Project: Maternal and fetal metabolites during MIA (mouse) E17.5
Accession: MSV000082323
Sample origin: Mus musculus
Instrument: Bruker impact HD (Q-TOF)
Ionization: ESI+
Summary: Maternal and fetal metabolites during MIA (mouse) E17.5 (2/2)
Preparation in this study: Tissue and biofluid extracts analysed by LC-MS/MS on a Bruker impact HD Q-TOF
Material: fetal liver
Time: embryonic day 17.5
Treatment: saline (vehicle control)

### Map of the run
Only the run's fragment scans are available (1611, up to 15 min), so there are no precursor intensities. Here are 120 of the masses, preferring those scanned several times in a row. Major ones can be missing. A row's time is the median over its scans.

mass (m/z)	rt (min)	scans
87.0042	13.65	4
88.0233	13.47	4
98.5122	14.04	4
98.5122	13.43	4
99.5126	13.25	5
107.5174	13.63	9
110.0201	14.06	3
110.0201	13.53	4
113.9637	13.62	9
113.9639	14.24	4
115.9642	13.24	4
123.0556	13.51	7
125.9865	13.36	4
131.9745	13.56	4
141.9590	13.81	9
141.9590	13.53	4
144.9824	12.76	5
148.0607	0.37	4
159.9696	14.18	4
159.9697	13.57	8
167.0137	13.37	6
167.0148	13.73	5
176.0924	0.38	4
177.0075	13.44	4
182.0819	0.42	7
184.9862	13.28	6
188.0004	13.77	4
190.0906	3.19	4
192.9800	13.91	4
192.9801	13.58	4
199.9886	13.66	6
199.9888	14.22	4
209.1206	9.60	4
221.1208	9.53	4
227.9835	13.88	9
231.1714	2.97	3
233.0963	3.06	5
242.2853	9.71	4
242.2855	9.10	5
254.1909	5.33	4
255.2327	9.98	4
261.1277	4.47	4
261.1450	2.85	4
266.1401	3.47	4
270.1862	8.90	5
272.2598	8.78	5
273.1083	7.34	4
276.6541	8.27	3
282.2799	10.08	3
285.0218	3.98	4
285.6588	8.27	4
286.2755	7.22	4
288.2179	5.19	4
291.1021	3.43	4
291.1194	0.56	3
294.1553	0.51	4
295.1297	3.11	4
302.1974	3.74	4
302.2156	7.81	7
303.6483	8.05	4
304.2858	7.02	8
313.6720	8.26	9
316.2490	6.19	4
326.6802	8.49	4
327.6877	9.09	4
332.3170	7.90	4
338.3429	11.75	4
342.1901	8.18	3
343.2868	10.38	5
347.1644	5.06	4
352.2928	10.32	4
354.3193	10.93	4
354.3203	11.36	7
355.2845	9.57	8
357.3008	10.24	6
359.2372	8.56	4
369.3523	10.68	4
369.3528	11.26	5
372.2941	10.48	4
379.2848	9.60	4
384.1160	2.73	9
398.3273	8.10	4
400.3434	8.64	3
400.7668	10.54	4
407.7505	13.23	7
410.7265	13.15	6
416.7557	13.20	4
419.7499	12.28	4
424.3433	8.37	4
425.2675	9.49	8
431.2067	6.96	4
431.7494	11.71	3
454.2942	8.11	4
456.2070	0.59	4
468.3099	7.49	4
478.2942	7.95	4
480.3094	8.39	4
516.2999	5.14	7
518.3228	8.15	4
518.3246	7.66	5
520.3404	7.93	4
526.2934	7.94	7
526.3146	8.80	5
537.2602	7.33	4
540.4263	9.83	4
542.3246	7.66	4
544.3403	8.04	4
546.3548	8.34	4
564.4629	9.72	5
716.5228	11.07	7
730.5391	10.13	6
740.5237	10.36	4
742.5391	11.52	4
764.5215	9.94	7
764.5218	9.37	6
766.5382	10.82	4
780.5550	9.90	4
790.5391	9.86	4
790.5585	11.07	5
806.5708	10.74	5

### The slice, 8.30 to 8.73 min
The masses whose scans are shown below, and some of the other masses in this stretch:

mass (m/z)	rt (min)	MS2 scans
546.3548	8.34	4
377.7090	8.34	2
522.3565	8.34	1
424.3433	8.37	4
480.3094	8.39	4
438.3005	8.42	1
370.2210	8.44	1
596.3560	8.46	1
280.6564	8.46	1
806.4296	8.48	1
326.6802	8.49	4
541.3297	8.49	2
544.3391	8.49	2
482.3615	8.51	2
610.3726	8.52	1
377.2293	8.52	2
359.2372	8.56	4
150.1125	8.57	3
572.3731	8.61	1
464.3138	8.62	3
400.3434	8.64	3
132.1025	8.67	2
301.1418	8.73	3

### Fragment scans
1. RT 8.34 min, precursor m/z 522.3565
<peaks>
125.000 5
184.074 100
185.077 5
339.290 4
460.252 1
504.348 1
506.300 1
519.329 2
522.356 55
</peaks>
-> Composition C26H53NO7P+; not identified further.
Peak assignments: 125.000: C2H6O4P+; 184.074: C5H15NO4P+; 522.356: C26H53NO7P+ precursor

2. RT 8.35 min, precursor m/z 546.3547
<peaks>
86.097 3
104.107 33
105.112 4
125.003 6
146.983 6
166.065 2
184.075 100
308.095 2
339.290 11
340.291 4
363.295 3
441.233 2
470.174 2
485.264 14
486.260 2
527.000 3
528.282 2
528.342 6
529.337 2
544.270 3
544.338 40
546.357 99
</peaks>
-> Ion C28H53NO7P+, likely [M+H]+ of C28H52NO7P; structure open.
Peak assignments: 104.107: C5H14NO+; 339.290: C21H39O3+; 528.342: C28H51NO6P+ loss of H2O; 546.357: C28H53NO7P+ precursor

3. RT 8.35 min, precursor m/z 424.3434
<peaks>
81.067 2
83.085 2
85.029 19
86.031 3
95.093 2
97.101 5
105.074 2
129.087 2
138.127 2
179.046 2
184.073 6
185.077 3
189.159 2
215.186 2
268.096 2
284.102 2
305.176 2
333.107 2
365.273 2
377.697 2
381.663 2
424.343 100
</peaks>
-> Tentative composition C25H46NO4+.
Peak assignments: 83.085: C6H11+; 85.029: C4H5O2+; 97.101: C7H13+; 138.127: C9H16N+; 424.343: C25H46NO4+ precursor

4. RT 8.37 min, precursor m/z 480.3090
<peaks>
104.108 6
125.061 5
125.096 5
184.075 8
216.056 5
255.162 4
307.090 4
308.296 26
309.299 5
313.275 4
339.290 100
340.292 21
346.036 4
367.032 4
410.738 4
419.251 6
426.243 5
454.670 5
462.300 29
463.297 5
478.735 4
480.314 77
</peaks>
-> Precursor ion composition C23H47NO7P+; no structure assigned.
Peak assignments: 104.108: C5H14NO+; 125.061: C7H9O2+; 125.096: C8H13O+; 308.296: C20H38NO+; 313.275: C19H37O3+; 339.290: C21H39O3+; 462.300: C23H45NO6P+ loss of H2O; 480.314: C23H47NO7P+ precursor

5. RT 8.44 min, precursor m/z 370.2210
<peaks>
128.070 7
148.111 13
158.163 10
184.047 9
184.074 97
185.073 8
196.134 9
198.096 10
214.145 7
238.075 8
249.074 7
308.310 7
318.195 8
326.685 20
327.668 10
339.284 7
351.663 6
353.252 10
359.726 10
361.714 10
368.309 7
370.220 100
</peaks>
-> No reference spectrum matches. Candidate ion formulas, none certain: C19H32NO6+ 0.12.

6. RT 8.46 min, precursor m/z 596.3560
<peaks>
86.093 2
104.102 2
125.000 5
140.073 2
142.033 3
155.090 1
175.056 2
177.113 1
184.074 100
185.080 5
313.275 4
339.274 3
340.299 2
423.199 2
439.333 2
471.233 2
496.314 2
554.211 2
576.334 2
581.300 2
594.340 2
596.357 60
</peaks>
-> A weak lead: PC 20:1;O2, C28H54NO10P, [M+H]+.
Peak assignments: 125.000: C2H6O4P+; 596.357: C28H55NO10P+ precursor

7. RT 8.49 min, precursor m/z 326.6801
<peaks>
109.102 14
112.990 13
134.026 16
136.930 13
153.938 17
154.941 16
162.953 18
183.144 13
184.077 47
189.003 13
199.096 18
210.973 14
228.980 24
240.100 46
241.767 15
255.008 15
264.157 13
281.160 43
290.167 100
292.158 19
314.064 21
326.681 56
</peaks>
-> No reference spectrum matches. No formula scored well. Low-mass fragments fit 109.102 C8H13+.

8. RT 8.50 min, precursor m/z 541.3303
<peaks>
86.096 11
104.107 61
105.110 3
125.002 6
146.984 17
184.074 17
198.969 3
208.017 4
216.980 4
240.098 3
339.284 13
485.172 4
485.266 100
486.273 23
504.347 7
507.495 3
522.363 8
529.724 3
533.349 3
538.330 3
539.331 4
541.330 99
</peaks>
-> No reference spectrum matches. No formula scored well. Losses from the precursor: C4H8 to 485.266. Low-mass fragments fit 104.107 C5H14NO+, 86.096 C5H12N+. Possible markers: 104.107 (choline).

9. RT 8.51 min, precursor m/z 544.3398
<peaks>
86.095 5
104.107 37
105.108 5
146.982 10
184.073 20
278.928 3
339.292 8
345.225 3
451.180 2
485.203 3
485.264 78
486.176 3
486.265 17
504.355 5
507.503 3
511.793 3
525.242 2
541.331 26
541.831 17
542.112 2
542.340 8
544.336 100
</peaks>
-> Ion C26H52NNaO7P+, likely [M+Na]+ of C26H52NO7P; structure open. A better scan would help confirm this.
Peak assignments: 104.107: C5H14NO+; 146.982: C2H5NaO4P+; 485.264: C23H43NaO7P+ loss of C3H9N; 544.336: C26H52NNaO7P+ precursor

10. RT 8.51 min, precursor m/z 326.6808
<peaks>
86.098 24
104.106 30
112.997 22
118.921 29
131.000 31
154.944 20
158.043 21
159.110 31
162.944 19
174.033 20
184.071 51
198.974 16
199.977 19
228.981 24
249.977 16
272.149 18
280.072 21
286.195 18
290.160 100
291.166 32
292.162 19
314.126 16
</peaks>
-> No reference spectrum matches. No formula scored well. Low-mass fragments fit 104.106 C5H14NO+. Possible markers: 104.106 (choline).

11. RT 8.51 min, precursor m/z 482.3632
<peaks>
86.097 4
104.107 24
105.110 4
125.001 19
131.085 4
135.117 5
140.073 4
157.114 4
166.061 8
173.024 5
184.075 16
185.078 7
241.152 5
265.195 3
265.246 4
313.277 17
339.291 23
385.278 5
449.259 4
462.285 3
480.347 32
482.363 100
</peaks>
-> Tentative composition C24H53NO6P+. A better scan would help confirm this.
Peak assignments: 86.097: C5H12N+; 104.107: C5H14NO+; 125.001: C2H6O4P+; 131.085: C10H11+; 135.117: C10H15+; 265.195: C20H25+; 339.291: C21H39O3+; 482.363: C24H53NO6P+ precursor

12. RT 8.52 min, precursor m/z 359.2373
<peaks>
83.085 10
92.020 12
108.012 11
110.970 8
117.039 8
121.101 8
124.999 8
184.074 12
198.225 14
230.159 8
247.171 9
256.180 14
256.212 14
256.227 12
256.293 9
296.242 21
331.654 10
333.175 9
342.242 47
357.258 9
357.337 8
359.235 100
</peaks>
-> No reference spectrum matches. No formula scored well. Low-mass fragments fit 121.101 C9H13+, 83.085 C6H11+.

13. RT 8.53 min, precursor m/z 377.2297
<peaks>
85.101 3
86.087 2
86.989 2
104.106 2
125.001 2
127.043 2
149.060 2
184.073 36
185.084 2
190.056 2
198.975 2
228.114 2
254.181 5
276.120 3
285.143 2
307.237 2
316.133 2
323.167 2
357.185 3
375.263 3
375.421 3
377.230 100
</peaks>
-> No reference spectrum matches. No formula scored well. Low-mass fragments fit 104.106 C5H14NO+, 85.101 C6H13+.

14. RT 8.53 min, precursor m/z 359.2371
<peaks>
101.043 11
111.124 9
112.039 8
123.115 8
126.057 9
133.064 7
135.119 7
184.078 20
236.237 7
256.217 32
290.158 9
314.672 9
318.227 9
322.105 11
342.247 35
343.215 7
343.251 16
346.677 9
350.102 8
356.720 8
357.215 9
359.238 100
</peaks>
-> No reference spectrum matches. No formula scored well. Low-mass fragments fit 112.039 C5H6NO2+.

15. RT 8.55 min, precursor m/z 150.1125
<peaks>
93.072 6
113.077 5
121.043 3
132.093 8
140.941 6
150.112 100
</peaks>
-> Composition C6H16NO3+; not identified further.

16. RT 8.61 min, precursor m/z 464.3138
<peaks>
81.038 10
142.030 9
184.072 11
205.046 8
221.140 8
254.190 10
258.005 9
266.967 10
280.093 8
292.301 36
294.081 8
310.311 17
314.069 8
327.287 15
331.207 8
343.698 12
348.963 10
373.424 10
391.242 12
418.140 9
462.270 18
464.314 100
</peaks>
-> Composition C23H47NO6P+; not identified further. A better scan would help confirm this.

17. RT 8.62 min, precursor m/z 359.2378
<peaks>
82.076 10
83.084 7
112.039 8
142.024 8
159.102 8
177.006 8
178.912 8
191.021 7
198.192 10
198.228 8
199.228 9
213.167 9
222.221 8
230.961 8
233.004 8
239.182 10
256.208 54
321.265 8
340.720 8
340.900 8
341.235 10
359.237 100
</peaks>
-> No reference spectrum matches. No formula scored well.

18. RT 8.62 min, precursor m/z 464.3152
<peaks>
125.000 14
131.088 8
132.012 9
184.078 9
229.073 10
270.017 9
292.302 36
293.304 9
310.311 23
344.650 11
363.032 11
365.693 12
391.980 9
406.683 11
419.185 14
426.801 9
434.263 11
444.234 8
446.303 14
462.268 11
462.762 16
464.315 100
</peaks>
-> Composition C23H47NO6P+; not identified further. A better scan would help confirm this.

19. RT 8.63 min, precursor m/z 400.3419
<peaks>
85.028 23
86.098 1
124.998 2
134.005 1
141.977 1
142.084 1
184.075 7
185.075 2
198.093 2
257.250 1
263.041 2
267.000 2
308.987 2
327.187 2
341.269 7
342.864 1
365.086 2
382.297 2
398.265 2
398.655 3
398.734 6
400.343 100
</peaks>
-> Composition C23H46NO4+; not identified further.
Peak assignments: 85.028: C4H5O2+; 341.269: C20H37O4+ loss of C3H9N; 400.343: C23H46NO4+ precursor

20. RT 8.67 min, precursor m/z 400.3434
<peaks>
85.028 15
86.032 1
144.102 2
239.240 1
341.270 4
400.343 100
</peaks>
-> Fragments are those of a acylcarnitine. Mass fits CAR 16:0, C23H45NO4, as [M+H]+.
Peak assignments: 85.028: C4H5O2+; 144.102: C7H14NO2+; 341.270: C20H37O4+ loss of C3H9N; 400.343: C23H46NO4+ precursor

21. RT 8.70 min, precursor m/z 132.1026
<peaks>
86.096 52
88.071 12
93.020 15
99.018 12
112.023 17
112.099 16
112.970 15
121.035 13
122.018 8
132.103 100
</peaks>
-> Ion C6H14NO2+, likely [M+H]+ of C6H13NO2; structure open.

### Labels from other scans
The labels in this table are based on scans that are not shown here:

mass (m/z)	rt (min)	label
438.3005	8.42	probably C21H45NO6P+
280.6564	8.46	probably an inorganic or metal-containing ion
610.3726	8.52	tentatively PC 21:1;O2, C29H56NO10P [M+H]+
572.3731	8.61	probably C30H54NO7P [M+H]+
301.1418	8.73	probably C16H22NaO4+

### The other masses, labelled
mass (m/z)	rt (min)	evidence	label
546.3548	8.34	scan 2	probably C28H52NO7P [M+H]+
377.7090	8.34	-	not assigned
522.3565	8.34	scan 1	C26H53NO7P+
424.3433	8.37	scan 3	tentatively C25H46NO4+
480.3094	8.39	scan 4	C23H47NO7P+
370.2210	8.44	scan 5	not assigned
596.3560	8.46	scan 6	tentatively PC 20:1;O2, C28H54NO10P [M+H]+
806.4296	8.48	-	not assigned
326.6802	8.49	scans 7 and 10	not assigned
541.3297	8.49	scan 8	not assigned
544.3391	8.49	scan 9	probably C26H52NO7P [M+Na]+
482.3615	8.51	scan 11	tentatively C24H53NO6P+
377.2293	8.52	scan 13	not assigned
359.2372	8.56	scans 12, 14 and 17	not assigned
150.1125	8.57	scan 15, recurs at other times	probably C6H16NO3+ (perhaps background, or a peak's tail)
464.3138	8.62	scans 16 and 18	probably C23H47NO6P+
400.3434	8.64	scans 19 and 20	CAR 16:0, C23H45NO4 [M+H]+
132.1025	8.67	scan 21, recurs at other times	probably C6H13NO2 [M+H]+ (perhaps background, or a peak's tail)